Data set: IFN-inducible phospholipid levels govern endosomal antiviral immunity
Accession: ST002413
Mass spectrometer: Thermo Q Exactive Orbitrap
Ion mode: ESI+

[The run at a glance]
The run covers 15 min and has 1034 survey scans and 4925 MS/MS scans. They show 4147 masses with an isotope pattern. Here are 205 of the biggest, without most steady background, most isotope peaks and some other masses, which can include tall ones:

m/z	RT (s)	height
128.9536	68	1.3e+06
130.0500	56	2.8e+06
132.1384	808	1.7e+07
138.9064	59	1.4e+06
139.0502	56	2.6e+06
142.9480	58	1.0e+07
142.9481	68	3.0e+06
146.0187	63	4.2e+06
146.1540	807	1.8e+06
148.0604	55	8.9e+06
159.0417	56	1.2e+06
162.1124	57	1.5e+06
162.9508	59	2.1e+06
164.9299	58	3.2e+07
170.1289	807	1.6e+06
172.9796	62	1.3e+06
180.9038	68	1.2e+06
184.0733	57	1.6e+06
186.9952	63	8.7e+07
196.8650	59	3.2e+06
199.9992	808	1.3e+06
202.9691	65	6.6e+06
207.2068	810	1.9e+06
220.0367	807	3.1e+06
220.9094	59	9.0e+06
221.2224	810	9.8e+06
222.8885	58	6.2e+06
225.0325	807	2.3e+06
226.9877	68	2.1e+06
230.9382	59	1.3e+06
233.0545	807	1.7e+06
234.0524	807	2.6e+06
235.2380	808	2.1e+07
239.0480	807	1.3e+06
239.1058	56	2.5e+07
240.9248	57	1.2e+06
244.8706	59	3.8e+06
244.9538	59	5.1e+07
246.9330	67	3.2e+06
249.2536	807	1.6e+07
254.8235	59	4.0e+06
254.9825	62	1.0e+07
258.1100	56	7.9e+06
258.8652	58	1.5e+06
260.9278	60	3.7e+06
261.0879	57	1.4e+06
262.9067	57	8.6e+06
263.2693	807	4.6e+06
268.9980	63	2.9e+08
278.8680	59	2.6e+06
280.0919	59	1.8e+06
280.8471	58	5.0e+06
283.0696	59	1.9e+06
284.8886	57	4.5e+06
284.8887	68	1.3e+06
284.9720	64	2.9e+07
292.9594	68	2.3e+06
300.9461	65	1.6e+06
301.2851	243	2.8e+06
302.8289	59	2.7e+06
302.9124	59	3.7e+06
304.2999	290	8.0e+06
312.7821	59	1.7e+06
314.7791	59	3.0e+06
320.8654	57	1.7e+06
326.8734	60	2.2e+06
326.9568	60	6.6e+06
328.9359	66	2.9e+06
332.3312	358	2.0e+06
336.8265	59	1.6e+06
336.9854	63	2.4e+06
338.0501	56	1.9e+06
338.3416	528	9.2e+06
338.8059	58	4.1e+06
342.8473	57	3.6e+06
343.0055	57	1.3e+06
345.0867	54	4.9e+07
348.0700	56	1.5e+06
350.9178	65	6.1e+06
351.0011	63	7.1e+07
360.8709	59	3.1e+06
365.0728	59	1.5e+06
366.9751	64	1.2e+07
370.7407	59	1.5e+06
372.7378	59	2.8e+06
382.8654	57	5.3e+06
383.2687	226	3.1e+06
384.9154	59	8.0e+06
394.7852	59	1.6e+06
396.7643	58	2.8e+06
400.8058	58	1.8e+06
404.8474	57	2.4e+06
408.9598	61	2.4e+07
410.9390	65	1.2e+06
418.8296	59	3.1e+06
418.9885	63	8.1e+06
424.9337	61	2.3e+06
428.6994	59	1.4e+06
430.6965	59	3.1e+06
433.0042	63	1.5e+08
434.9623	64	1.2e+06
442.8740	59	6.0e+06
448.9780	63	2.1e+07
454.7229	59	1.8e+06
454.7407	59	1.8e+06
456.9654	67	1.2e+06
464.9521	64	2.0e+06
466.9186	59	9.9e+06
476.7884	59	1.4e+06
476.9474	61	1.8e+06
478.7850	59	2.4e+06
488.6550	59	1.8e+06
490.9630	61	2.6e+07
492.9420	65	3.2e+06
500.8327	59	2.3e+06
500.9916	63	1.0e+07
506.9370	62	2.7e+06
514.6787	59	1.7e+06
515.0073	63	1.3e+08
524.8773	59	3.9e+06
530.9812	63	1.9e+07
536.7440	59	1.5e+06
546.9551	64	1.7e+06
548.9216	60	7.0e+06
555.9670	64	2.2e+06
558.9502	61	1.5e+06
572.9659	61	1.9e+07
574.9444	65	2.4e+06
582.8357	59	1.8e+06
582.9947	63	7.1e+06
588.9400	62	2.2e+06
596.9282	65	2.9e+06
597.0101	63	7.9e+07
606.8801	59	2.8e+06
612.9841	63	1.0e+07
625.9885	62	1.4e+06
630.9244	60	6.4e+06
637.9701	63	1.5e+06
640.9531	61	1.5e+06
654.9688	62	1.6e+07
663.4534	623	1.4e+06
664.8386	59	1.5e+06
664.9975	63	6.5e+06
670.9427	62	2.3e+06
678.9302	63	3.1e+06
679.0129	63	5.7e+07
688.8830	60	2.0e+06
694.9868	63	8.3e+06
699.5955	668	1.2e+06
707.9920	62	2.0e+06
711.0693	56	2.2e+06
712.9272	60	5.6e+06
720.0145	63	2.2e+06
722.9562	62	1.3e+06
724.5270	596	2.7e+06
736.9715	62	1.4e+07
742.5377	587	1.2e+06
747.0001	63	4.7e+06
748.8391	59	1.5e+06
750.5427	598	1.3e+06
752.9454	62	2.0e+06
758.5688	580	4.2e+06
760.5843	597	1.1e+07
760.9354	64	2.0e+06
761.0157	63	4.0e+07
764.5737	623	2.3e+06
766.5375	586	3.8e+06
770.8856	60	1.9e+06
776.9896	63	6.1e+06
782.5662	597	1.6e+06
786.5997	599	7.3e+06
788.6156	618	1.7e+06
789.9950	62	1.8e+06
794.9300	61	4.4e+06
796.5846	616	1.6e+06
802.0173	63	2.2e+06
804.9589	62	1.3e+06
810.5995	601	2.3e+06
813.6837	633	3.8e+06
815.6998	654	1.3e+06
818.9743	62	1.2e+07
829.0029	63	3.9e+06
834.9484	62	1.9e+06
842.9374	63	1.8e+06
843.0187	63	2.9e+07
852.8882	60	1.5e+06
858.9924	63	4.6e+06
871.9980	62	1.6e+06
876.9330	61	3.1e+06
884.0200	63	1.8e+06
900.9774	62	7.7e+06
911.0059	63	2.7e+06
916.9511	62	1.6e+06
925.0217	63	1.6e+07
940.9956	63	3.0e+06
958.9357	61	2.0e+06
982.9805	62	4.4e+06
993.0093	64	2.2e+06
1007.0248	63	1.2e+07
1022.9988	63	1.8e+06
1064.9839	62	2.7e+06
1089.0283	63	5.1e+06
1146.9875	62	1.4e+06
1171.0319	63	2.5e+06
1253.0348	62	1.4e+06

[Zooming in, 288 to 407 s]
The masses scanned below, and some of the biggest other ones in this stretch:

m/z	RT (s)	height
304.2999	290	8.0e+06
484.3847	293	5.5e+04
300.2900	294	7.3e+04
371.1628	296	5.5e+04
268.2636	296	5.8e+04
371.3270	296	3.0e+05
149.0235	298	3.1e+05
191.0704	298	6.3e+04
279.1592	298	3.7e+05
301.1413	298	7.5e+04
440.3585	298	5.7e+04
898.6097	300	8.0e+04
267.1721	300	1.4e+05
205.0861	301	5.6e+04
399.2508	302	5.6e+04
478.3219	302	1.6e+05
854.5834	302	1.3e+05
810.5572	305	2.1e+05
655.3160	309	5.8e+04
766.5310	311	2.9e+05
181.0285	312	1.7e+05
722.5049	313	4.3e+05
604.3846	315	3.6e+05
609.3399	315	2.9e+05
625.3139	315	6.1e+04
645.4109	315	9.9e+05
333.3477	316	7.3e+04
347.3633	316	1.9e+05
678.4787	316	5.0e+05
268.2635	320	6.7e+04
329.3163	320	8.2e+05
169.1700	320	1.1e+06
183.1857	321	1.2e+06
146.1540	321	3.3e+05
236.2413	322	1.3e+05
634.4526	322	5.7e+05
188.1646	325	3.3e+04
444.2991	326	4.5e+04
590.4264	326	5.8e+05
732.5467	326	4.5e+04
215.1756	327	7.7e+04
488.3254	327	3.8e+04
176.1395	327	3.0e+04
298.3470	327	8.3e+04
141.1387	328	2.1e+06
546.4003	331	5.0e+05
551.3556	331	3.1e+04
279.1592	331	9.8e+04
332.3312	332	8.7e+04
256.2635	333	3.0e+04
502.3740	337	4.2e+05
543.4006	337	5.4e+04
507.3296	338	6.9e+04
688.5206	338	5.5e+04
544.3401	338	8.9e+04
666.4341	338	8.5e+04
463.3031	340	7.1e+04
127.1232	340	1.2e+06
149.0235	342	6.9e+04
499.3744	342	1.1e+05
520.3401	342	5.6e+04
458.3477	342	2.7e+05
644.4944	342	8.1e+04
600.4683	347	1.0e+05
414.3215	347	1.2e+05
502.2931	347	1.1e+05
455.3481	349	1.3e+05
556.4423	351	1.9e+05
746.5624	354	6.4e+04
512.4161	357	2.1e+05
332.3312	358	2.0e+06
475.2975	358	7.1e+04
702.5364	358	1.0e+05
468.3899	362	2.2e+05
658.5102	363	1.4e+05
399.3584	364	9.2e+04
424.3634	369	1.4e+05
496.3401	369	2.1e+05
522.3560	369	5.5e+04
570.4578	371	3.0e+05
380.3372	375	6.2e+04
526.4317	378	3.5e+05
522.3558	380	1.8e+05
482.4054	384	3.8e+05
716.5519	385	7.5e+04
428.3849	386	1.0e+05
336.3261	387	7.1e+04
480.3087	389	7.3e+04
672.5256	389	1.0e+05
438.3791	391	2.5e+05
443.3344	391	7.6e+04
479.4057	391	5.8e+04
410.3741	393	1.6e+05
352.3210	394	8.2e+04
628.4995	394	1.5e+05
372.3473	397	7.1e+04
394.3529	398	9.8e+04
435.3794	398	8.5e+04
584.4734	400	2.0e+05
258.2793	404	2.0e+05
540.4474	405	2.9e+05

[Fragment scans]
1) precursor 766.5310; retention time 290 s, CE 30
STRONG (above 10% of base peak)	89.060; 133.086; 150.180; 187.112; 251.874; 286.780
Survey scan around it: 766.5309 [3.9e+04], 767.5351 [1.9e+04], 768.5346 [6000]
Tentative composition C39H76NO13+. Estimated probability 0.57.
Fragment ions:
  89.060: C4H9O2+
  133.086: C6H13O3+
  187.112: C13H15O+
Ranked candidates for C39H72O13 [M+NH4]+:
  CCCCCCCCCc1ccc(OCCOCCOCCOCCOCCOCCOCCOCCOCCOCCOCCOCCO)cc1 (0.19)
  other (0.81)

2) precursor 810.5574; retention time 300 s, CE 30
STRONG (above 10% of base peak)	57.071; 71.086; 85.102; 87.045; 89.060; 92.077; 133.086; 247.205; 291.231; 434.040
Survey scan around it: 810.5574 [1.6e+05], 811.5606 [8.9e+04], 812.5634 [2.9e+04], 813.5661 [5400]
Ion C41H80NO14+, likely [M+NH4]+ of C41H76O14; structure open. Estimated probability 0.94.
Fragment ions:
  57.071: C4H9+
  71.086: C5H11+
  85.102: C6H13+
  87.045: C4H7O2+
  89.060: C4H9O2+
  133.086: C6H13O3+
Ranked candidates for C41H76O14 [M+NH4]+:
  CCCCCCCCCc1ccc(OCCOCCOCCOCCOCCOCCOCCOCCOCCOCCOCCOCCOCCO)cc1 (0.44)
  CCCCCC(C)(CC)c1ccc(OCCOCCOCCOCCOCCOCCOCCOCCOCCOCCOCCOCCOCCO)cc1 (0.04)
  CCCCCCC(C)(C)c1ccc(OCCOCCOCCOCCOCCOCCOCCOCCOCCOCCOCCOCCOCCO)cc1 (0.04)
  CCC(C)CCC(CC)c1ccc(OCCOCCOCCOCCOCCOCCOCCOCCOCCOCCOCCOCCOCCO)cc1 (0.03)
  other (0.45)

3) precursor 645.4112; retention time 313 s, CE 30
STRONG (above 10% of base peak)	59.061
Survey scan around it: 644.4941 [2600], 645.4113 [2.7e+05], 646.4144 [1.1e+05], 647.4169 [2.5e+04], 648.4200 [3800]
Composition C36H57N2O8+; not identified further. This ion alone may not settle the call. Estimated probability 0.94.
Fragment ions:
  59.061: C2H7N2+

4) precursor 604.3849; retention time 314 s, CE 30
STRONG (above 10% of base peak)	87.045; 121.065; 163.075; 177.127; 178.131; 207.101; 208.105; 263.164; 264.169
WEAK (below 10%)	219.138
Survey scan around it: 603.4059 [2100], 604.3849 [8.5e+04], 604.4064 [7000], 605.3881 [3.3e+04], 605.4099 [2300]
[M+NH4]+ of C34H50O8, probably Cc1cc(CCC(=O)OCCOCCOCCOC(=O)CCc2cc(C)c(O)c(C(C)(C)C)c2)cc(C(C)(C)C)c1O. Estimated probability 0.85.
Fragment ions:
  87.045: C4H7O2+
  121.065: C8H9O+
  163.075: C10H11O2+
  177.127: C12H17O+
  207.101: C12H15O3+
  263.164: C16H23O3+
Ranked candidates for C34H50O8 [M+NH4]+:
  Cc1cc(CCC(=O)OCCOCCOCCOC(=O)CCc2cc(C)c(O)c(C(C)(C)C)c2)cc(C(C)(C)C)c1O (0.85)
  other (0.15)

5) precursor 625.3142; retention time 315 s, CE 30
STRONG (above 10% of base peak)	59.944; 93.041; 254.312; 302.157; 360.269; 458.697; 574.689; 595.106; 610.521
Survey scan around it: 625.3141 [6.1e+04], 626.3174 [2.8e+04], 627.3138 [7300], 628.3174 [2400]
Elutes with scan 4, and together they fit one molecule, C34H50O8, as [M+NH4]+ there and [M+K]+ here. The ion is then C34H50KO8+.

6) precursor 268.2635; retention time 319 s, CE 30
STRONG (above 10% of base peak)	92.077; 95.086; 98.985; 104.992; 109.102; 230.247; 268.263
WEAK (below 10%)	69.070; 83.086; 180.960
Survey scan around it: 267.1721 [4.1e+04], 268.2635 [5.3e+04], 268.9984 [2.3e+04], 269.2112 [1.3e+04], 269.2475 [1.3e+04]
Tentative composition C17H34NO+. May be an in-source fragment. Some main peaks are unassigned, so the spectrum may be mixed.

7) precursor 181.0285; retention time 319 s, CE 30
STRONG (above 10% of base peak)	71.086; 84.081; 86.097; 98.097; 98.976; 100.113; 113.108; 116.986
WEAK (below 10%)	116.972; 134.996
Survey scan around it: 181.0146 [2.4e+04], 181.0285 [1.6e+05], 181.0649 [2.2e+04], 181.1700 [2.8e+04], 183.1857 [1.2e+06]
Not annotated.

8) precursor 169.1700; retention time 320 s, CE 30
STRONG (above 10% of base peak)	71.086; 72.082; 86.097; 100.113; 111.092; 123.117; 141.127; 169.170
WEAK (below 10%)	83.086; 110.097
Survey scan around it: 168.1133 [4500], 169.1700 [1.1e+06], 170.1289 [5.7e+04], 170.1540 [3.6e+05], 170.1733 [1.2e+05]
Tentative composition C10H21N2+. Estimated probability 0.56.
Fragment ions:
  71.086: C5H11+ loss of C5H10N2
  72.082: C4H10N+ loss of C6H11N
  83.086: C6H11+ loss of C4H10N2
  86.097: C5H12N+ loss of C5H9N
  100.113: C6H14N+ loss of C4H7N
  110.097: C7H12N+ loss of C3H9N
  111.092: C6H11N2+ loss of C4H10
  123.117: C9H15+ loss of CH6N2
  169.170: precursor

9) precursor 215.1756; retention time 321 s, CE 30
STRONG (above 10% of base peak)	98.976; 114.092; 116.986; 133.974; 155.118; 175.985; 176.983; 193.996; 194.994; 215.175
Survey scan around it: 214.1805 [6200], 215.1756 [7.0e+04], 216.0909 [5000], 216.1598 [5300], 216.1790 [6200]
Tentative composition C11H23N2O2+. The call may need more than this one scan. Some main peaks are unassigned, so the spectrum may be mixed.

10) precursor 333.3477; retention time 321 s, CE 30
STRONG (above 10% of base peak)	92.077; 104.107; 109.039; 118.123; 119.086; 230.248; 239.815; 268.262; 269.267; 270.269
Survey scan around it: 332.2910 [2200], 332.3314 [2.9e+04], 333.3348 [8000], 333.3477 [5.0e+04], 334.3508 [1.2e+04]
Small ions: 119.086 C9H11+, 118.123 C6H16NO+, 104.107 C5H14NO+. Commonly read as 104.107 (choline), though other structures fit.

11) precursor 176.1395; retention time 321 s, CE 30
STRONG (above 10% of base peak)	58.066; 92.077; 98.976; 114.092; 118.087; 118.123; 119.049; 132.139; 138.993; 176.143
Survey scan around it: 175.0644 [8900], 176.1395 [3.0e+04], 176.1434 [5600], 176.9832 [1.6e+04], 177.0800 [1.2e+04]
Small ions: 132.139 C7H18NO+, 118.123 C6H16NO+, 118.087 C5H12NO2+, 114.092 C6H12NO+.

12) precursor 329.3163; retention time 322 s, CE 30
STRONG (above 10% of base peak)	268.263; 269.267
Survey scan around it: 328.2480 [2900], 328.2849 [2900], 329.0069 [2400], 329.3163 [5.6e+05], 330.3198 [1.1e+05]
Composition C19H41N2O2+; not identified further.

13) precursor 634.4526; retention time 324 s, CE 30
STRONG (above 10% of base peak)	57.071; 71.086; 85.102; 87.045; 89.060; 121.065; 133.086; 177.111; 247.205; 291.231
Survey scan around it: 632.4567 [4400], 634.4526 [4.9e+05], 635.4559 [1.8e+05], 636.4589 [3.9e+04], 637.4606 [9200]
[M+NH4]+ of C33H60O10; best candidate, uncertain: Nonoxynol-9, CCCCCCCCCc1ccc(OCCOCCOCCOCCOCCOCCOCCOCCOCCO)cc1. Estimated probability 0.53.
Fragment ions:
  57.071: C4H9+
  71.086: C5H11+
  85.102: C6H13+
  87.045: C4H7O2+
  89.060: C4H9O2+
  121.065: C8H9O+
  133.086: C6H13O3+
Ranked candidates for C33H60O10 [M+NH4]+:
  Nonoxynol-9, CCCCCCCCCc1ccc(OCCOCCOCCOCCOCCOCCOCCOCCOCCO)cc1 (0.53)
  CCCCCCC(C)(C)c1ccc(OCCOCCOCCOCCOCCOCCOCCOCCOCCO)cc1 (0.08)
  CCC(C)CC(C)(CC)c1ccc(OCCOCCOCCOCCOCCOCCOCCOCCOCCO)cc1 (0.06)
  CCC(C)CCC(CC)c1ccc(OCCOCCOCCOCCOCCOCCOCCOCCOCCO)cc1 (0.06)
  other (0.27)

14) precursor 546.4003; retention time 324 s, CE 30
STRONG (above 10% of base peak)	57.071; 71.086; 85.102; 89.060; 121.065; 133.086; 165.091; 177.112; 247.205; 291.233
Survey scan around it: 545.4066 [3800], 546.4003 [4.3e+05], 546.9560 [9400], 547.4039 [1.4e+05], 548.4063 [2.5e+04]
Ion C29H56NO8+, likely [M+NH4]+ of C29H52O8; structure open. Estimated probability 0.97.
Fragment ions:
  57.071: C4H9+
  71.086: C5H11+
  85.102: C6H13+
  121.065: C8H9O+
  165.091: C10H13O2+
  291.233: C19H31O2+
Ranked candidates for C29H52O8 [M+NH4]+:
  CCCCCCCCCc1ccc(OCCOCCOCCOCCOCCOCCOCCO)cc1 (0.49)
  CCCCCCC(C)(C)c1ccc(OCCOCCOCCOCCOCCOCCOCCO)cc1 (0.06)
  CCC(C)CCC(CC)c1ccc(OCCOCCOCCOCCOCCOCCOCCO)cc1 (0.05)
  CC(C)CCCCCCc1ccc(OCCOCCOCCOCCOCCOCCOCCO)cc1 (0.03)
  other (0.37)

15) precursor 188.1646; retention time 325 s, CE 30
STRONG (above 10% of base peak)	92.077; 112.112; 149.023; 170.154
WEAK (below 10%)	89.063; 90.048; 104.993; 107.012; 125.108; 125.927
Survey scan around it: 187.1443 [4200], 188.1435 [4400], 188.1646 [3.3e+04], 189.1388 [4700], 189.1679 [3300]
Composition C10H22NO2+; not identified further. This ion alone may not settle the call. Some main peaks are unassigned, so the spectrum may be mixed.

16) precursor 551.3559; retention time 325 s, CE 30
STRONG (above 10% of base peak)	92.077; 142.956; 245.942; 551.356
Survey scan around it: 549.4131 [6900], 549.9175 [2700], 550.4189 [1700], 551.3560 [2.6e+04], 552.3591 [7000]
Appears at about the same time as scan 14, and together they fit one molecule, C29H52O8, as [M+NH4]+ there and [M+Na]+ here. The ion is then C29H52NaO8+.

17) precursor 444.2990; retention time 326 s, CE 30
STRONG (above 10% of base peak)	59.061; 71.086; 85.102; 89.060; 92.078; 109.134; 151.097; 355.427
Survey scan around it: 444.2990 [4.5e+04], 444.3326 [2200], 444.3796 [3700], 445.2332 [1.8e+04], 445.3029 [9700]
Tentative composition C20H46NO7S+. A better scan would help confirm this. Some main peaks are unassigned, so the spectrum may be mixed.

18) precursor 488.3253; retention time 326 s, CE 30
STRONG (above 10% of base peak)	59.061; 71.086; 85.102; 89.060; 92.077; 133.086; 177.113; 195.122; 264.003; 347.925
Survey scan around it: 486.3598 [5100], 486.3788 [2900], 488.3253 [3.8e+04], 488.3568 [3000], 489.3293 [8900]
Small ions: 89.060 C4H9O2+, 85.102 C6H13+. Commonly read as 89.060 (polyethylene glycol unit), though other structures fit.

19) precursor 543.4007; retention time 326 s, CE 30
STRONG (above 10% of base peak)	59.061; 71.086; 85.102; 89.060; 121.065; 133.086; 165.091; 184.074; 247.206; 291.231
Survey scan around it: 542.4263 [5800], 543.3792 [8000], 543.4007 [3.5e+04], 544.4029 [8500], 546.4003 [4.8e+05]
Tentative composition C29H55N2O7+. This ion alone may not settle the call. Estimated probability 0.81.
Fragment ions:
  59.061: C2H7N2+
  71.086: C5H11+
  85.102: C6H13+
  121.065: C8H9O+
  165.091: C10H13O2+
  247.206: C17H27O+

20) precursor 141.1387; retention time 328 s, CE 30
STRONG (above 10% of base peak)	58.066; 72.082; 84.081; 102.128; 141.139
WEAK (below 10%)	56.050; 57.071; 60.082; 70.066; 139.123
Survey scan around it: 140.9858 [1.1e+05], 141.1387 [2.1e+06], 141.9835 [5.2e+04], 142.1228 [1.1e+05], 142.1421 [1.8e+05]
Ion C8H17N2+, likely [M+H]+ of C8H16N2; structure open. Estimated probability 0.72.
Fragment ions:
  56.050: C3H6N+ loss of C5H11N
  57.071: C4H9+ loss of C4H8N2
  58.066: C3H8N+ loss of C5H9N
  60.082: C3H10N+ loss of C5H7N
  70.066: C4H8N+ loss of C4H9N
  72.082: C4H10N+ loss of C4H7N
  84.081: C5H10N+ loss of C3H7N
  102.128: C6H16N+ loss of C2HN
  141.139: precursor

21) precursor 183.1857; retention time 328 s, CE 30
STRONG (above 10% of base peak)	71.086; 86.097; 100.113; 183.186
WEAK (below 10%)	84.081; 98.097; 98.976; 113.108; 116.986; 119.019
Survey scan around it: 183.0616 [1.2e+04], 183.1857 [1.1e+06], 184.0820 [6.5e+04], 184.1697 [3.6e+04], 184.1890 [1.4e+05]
Ion C11H23N2+, likely [M+H]+ of C11H22N2; structure open. Estimated probability 0.82.
Fragment ions:
  71.086: C5H11+
  84.081: C5H10N+ loss of C6H13N
  86.097: C5H12N+ loss of C6H11N
  98.097: C6H12N+ loss of C5H11N
  100.113: C6H14N+ loss of C5H9N
  113.108: C6H13N2+ loss of C5H10
  183.186: precursor

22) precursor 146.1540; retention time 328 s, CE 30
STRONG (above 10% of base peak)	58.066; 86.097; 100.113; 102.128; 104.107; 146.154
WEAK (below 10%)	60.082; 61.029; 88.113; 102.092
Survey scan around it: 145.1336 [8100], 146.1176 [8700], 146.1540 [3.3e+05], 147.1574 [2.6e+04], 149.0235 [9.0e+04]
Ion C8H20NO+, likely [M+H]+ of C8H19NO; structure open. Estimated probability 0.85.
Fragment ions:
  58.066: C3H8N+ loss of C5H12O
  60.082: C3H10N+ loss of C5H10O
  86.097: C5H12N+ loss of C3H8O
  88.113: C5H14N+ loss of C3H6O
  100.113: C6H14N+ loss of C2H6O
  102.092: C5H12NO+ loss of C3H8
  102.128: C6H16N+ loss of C2H4O
  104.107: C5H14NO+ loss of C3H6
  146.154: precursor
Ranked candidates for C8H19NO [M+H]+:
  N-ethyl-N-propylpropan-1-amine oxide, CCC[N+]([O-])(CC)CCC (0.16)
  CCCC[N+](C)([O-])CCC (in silico) (0.06)
  other (0.78)

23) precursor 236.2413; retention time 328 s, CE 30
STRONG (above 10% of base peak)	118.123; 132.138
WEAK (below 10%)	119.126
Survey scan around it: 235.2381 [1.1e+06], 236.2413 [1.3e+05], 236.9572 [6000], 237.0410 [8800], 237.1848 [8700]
No annotation.

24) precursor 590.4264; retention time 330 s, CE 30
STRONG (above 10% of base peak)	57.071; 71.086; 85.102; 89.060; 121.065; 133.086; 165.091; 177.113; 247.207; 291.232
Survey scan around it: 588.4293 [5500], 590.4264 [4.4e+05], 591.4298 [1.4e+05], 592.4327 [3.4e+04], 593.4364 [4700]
Tentatively CCCCCCCCCc1ccc(OCCOCCOCCOCCOCCOCCOCCOCCO)cc1 or a related isomer (C31H56O9, [M+NH4]+). Estimated probability 0.53. Class: Phenol ethers.
Fragment ions:
  57.071: C4H9+
  71.086: C5H11+
  85.102: C6H13+
  121.065: C8H9O+
  165.091: C10H13O2+
  247.207: C17H27O+
Ranked candidates for C31H56O9 [M+NH4]+:
  CCCCCCCCCc1ccc(OCCOCCOCCOCCOCCOCCOCCOCCO)cc1 (0.42)
  CCCCCCC(C)(C)c1ccc(OCCOCCOCCOCCOCCOCCOCCOCCO)cc1 (0.07)
  CCC(C)CCC(CC)c1ccc(OCCOCCOCCOCCOCCOCCOCCOCCO)cc1 (0.03)
  other (0.48)

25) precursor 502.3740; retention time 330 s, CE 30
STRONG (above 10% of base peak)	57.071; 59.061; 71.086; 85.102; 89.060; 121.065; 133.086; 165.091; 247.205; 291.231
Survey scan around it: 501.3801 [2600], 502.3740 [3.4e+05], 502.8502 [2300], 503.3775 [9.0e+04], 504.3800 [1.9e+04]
Ion C27H52NO7+, likely [M+NH4]+ of C27H48O7; structure open. Estimated probability 0.95.
Fragment ions:
  57.071: C4H9+
  71.086: C5H11+
  85.102: C6H13+
  121.065: C8H9O+
  165.091: C10H13O2+
Ranked candidates for C27H48O7 [M+NH4]+:
  CCCCCCC(C)(C)c1ccc(OCCOCCOCCOCCOCCOCCO)cc1 (0.21)
  CCCCCCCCCc1ccc(OCCOCCOCCOCCOCCOCCO)cc1 (0.14)
  other (0.65)

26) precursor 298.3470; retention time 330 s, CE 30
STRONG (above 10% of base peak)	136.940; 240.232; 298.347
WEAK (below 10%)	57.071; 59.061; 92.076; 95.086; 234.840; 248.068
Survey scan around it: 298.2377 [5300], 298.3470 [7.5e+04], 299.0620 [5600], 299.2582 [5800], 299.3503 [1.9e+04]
Tentative composition C20H44N+. A better scan would help confirm this.

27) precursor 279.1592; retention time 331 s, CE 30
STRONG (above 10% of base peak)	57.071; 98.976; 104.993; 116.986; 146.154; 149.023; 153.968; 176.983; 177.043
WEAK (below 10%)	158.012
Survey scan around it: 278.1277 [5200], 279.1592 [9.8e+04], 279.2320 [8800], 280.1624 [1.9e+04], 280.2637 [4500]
Composition C16H23O4+; not identified further. A better scan would help confirm this. Some main peaks are unassigned, so the spectrum may be mixed.

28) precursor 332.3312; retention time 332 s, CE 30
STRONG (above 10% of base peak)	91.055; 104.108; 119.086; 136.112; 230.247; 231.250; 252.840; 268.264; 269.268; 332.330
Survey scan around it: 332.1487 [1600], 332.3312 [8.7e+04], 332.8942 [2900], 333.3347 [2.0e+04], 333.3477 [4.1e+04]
Small ions: 136.112 C9H14N+, 119.086 C9H11+, 104.108 C5H14NO+, 91.055 C7H7+. Commonly read as 104.108 (choline), 91.055 (benzyl or tropylium), though other structures fit.

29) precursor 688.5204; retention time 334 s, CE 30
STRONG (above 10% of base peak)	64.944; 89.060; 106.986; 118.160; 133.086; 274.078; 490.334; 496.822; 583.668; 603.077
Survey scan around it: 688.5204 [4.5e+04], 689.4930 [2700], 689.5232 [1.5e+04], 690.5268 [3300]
Tentative composition C34H74NO12+. Estimated probability 0.53.
Fragment ions:
  89.060: C4H9O2+
  133.086: C6H13O3+
  274.078: C7H16NO10+

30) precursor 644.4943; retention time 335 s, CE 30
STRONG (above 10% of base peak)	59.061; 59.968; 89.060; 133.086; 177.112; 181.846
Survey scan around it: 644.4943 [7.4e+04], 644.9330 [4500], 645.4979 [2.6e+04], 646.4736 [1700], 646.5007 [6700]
Ion C32H70NO11+, likely [M+NH4]+ of C32H66O11; structure open. Estimated probability 0.86. Class: Organooxygen compounds.
Fragment ions:
  89.060: C4H9O2+
  133.086: C6H13O3+
  177.112: C8H17O4+
Ranked candidates for C32H66O11 [M+NH4]+:
  CCCCCCCCCCCCOCCOCCOCCOCCOCCOCCOCCOCCOCCOCCO (0.37)
  CC(C)CC(C)CC(CC(C)C)OCCOCCOCCOCCOCCOCCOCCOCCOCCOCCO (0.06)
  CCCCCCCCCCC(C)OCCOCCOCCOCCOCCOCCOCCOCCOCCOCCO (in silico) (0.04)
  other (0.53)

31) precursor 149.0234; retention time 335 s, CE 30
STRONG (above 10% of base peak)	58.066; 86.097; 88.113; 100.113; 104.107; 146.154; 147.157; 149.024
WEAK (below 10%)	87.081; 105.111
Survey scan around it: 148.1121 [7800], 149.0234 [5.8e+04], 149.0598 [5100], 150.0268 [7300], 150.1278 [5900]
Unassigned.

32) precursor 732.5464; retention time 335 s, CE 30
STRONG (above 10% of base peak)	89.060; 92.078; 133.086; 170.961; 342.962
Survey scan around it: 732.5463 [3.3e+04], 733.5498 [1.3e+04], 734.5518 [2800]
Tentatively CCCCCCCCCCCCOCCOCCOCCOCCOCCOCCOCCOCCOCCOCCOCCOCCO or a related isomer (C36H74O13, [M+NH4]+). Estimated probability 0.51.
Fragment ions:
  89.060: C4H9O2+
  133.086: C6H13O3+
Ranked candidates for C36H74O13 [M+NH4]+:
  CCCCCCCCCCCCOCCOCCOCCOCCOCCOCCOCCOCCOCCOCCOCCOCCO (0.37)
  other (0.63)

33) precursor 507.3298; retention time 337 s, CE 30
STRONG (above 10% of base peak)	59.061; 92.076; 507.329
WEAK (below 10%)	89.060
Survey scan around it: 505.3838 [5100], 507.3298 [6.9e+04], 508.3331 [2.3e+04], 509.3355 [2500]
Elutes with scan 25, and the two masses fit one molecule, C27H48O7, as [M+NH4]+ there and [M+Na]+ here. That would make the ion C27H48NaO7+.

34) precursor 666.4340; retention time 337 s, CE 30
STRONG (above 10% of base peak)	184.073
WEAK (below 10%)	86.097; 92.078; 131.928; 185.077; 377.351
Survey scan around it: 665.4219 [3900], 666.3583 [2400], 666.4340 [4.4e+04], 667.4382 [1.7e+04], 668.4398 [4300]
Tentatively the lipid PC 25:1;O2 (C33H64NO10P, [M+H]+). Estimated probability 0.82.
Fragment ions:
  86.097: C5H12N+
  184.073: C5H15NO4P+

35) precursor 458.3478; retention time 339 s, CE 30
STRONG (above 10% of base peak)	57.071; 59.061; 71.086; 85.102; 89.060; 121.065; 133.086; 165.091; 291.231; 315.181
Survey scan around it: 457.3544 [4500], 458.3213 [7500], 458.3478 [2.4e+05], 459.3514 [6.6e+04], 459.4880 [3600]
Tentatively CCCCCCCCCc1ccc(OCCOCCOCCOCCOCCO)cc1 or a related isomer (C25H44O6, [M+NH4]+). Estimated probability 0.51.
Fragment ions:
  57.071: C4H9+
  71.086: C5H11+
  85.102: C6H13+
  121.065: C8H9O+
  165.091: C10H13O2+
  315.181: C16H27O6+
Ranked candidates for C25H44O6 [M+NH4]+:
  CCCCCCCCCc1ccc(OCCOCCOCCOCCOCCO)cc1 (0.17)
  CCCCCCC(C)(C)c1ccc(OCCOCCOCCOCCOCCO)cc1 (0.13)
  other (0.70)

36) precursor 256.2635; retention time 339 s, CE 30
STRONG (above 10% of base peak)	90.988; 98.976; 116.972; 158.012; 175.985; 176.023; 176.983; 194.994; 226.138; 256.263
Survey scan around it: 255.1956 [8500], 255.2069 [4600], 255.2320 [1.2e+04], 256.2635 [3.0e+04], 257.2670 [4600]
Tentative composition C16H34NO+. This ion alone may not settle the call. Some main peaks are unassigned, so the spectrum may be mixed.

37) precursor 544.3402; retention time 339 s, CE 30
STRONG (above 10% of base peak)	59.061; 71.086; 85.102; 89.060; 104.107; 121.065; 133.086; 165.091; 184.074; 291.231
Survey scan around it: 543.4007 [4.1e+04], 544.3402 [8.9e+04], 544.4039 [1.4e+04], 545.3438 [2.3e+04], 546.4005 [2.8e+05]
Level 3: LPC 20:4 | C28H50NO7P | [M+H]+.
Fragment ions:
  71.086: C5H11+
  85.102: C6H13+
  104.107: C5H14NO+
  121.065: C8H9O+
  165.091: C10H13O2+
  184.074: C5H15NO4P+

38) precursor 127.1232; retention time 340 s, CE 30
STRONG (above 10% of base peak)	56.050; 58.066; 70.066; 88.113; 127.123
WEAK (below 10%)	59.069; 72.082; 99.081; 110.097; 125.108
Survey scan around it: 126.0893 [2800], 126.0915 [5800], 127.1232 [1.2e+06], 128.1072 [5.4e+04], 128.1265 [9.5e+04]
Ion C7H15N2+, likely [M+H]+ of C7H14N2; structure open. Estimated probability 0.71.
Fragment ions:
  56.050: C3H6N+ loss of C4H9N
  58.066: C3H8N+ loss of C4H7N
  70.066: C4H8N+ loss of C3H7N
  72.082: C4H10N+ loss of C3H5N
  88.113: C5H14N+ loss of C2HN
  110.097: C7H12N+ loss of NH3
  127.123: precursor

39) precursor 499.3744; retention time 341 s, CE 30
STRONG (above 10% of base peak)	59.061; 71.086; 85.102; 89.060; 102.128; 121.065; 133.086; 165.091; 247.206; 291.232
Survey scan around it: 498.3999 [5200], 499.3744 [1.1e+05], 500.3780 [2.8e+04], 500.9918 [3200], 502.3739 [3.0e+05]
Composition C27H51N2O6+; not identified further. This ion alone may not settle the call. Estimated probability 0.91.
Fragment ions:
  59.061: C2H7N2+
  71.086: C5H11+
  85.102: C6H13+
  102.128: C6H16N+
  121.065: C8H9O+
  165.091: C10H13O2+
  247.206: C17H27O+
  291.232: C19H31O2+

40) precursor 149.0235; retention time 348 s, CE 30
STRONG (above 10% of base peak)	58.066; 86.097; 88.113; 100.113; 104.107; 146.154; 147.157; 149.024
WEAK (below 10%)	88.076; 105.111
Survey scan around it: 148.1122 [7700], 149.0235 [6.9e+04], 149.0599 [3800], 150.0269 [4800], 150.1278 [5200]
Not annotated.

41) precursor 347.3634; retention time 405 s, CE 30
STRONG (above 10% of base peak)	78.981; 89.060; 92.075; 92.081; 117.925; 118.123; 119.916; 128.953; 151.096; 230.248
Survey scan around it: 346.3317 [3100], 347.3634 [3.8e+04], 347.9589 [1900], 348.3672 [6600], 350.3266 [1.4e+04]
Small ions: 118.123 C6H16NO+, 89.060 C4H9O2+. Commonly read as 89.060 (polyethylene glycol unit), though other structures fit.

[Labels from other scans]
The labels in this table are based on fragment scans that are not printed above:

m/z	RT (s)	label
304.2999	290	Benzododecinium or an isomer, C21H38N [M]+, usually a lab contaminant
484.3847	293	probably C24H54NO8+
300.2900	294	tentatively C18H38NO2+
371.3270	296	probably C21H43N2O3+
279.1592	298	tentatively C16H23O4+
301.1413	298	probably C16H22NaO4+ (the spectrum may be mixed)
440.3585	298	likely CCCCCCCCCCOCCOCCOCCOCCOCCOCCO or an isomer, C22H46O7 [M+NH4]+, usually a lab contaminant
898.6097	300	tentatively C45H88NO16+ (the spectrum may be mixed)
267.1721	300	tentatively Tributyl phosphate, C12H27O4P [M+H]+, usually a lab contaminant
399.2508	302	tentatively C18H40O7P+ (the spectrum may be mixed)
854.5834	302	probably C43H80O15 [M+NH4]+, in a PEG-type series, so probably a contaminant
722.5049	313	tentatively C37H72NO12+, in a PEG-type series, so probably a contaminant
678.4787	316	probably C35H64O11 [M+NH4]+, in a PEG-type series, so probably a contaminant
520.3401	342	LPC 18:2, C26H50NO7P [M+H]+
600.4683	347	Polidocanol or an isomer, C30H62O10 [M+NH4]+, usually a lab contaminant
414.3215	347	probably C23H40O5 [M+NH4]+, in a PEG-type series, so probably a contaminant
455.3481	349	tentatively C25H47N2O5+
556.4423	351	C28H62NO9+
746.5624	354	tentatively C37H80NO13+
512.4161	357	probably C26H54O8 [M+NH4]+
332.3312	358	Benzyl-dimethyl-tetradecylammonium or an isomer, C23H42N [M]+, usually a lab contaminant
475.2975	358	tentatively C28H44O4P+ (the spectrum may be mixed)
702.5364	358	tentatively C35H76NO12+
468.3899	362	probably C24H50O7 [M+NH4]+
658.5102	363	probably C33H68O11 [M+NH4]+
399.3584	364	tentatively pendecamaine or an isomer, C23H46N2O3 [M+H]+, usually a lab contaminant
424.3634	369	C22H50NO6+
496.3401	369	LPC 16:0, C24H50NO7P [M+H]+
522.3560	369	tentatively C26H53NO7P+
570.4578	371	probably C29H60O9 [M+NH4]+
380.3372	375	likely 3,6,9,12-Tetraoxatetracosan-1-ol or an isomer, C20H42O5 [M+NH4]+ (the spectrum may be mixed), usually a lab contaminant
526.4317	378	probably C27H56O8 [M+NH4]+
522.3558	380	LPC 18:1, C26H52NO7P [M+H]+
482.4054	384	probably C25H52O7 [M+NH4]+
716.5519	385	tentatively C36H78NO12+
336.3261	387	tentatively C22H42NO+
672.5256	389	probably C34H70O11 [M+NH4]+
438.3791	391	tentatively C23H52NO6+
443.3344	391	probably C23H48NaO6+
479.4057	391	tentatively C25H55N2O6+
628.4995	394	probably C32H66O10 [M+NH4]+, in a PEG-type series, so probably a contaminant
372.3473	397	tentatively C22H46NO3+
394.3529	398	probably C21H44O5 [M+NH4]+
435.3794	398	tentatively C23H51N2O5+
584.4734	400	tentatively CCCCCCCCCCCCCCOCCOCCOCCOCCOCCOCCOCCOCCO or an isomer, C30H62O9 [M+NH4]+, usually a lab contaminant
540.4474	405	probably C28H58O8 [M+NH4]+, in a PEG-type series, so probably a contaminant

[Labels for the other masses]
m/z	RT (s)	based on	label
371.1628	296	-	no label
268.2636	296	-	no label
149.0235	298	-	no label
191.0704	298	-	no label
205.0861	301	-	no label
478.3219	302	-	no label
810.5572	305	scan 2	probably C41H76O14 [M+NH4]+, in a PEG-type series, so probably a contaminant
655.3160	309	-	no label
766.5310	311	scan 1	tentatively C39H76NO13+, in a PEG-type series, so probably a contaminant
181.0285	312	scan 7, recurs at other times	no label (perhaps background, or a peak's tail)
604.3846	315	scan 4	likely Cc1cc(CCC(=O)OCCOCCOCCOC(=O)CCc2cc(C)c(O)c(C(C)(C)C)c2)cc(C(C)(C)C)c1O, C34H50O8 [M+NH4]+, usually a lab contaminant
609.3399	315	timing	probably [M+Na]+ of the molecule that gives 604.3846 (C34H50O8), usually a lab contaminant
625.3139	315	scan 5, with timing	probably [M+K]+ of the molecule that gives 604.3846 (C34H50O8), usually a lab contaminant
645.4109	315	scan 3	probably C36H57N2O8+
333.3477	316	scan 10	no label
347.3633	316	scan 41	no label
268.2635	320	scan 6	tentatively C17H34NO+ (the spectrum may be mixed)
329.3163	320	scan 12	probably C19H41N2O2+
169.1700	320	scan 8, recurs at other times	tentatively C10H21N2+ (perhaps background, or a peak's tail)
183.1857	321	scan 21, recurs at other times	probably C11H22N2 [M+H]+ (perhaps background, or a peak's tail)
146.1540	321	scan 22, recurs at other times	probably C8H19NO [M+H]+ (perhaps background, or a peak's tail)
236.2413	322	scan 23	no label
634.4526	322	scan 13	tentatively Nonoxynol-9, C33H60O10 [M+NH4]+, usually a lab contaminant
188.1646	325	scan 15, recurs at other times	probably C10H22NO2+ (the spectrum may be mixed) (perhaps background, or a peak's tail)
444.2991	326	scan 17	tentatively C20H46NO7S+ (the spectrum may be mixed)
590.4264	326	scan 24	tentatively CCCCCCCCCc1ccc(OCCOCCOCCOCCOCCOCCOCCOCCO)cc1 or an isomer, C31H56O9 [M+NH4]+, usually a lab contaminant
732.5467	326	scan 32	tentatively CCCCCCCCCCCCOCCOCCOCCOCCOCCOCCOCCOCCOCCOCCOCCOCCO or an isomer, C36H74O13 [M+NH4]+, usually a lab contaminant
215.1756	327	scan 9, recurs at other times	tentatively C11H23N2O2+ (the spectrum may be mixed) (perhaps background, or a peak's tail)
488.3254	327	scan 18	no label
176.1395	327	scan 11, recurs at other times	no label (perhaps background, or a peak's tail)
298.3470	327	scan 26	tentatively C20H44N+
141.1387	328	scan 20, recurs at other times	probably C8H16N2 [M+H]+ (perhaps background, or a peak's tail)
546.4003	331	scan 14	probably C29H52O8 [M+NH4]+, in a PEG-type series, so probably a contaminant
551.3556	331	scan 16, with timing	probably [M+Na]+ of the molecule that gives 546.4003 (C29H52O8), in a PEG-type series, so probably a contaminant
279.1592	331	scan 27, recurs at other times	probably C16H23O4+ (the spectrum may be mixed) (perhaps background, or a peak's tail)
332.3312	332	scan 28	no label
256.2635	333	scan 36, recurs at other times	tentatively C16H34NO+ (the spectrum may be mixed) (perhaps background, or a peak's tail)
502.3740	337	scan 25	probably C27H48O7 [M+NH4]+, in a PEG-type series, so probably a contaminant
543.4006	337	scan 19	tentatively C29H55N2O7+
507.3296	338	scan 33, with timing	probably [M+Na]+ of the molecule that gives 502.3740 (C27H48O7), in a PEG-type series, so probably a contaminant
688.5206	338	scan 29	tentatively C34H74NO12+
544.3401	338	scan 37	LPC 20:4, C28H50NO7P [M+H]+
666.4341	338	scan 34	tentatively PC 25:1;O2, C33H64NO10P [M+H]+
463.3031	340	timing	probably [M+Na]+ of the molecule that gives 458.3477 (tentatively CCCCCCCCCc1ccc(OCCOCCOCCOCCOCCO)cc1 or an isomer), usually a lab contaminant
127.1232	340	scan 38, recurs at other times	probably C7H14N2 [M+H]+ (perhaps background, or a peak's tail)
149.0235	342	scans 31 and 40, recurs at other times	no label (perhaps background, or a peak's tail)
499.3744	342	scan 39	probably C27H51N2O6+
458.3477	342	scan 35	tentatively CCCCCCCCCc1ccc(OCCOCCOCCOCCOCCO)cc1 or an isomer, C25H44O6 [M+NH4]+, usually a lab contaminant
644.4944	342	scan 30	probably C32H66O11 [M+NH4]+
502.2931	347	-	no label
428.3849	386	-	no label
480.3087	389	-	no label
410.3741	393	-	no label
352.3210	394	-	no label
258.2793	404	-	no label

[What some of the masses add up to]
- At 315 s, 3 masses probably come from one molecule, likely Cc1cc(CCC(=O)OCCOCCOCCOC(=O)CCc2cc(C)c(O)c(C(C)(C)C)c2)cc(C(C)(C)C)c1O (C34H50O8), usually a lab contaminant: 604.3846 [M+NH4]+, 609.3399 [M+Na]+ and 625.3139 [M+K]+.
- At 331 s, 2 masses probably come from one molecule, C29H52O8, in a PEG-type series, so probably a contaminant: 546.4003 [M+NH4]+ and 551.3556 [M+Na]+.
- At 337 s, 2 masses probably come from one molecule, C27H48O7, in a PEG-type series, so probably a contaminant: 502.3740 [M+NH4]+ and 507.3296 [M+Na]+.
- At 342 s, 2 masses probably come from one molecule, tentatively CCCCCCCCCc1ccc(OCCOCCOCCOCCOCCO)cc1 or an isomer (C25H44O6), usually a lab contaminant: 458.3477 [M+NH4]+ and 463.3031 [M+Na]+.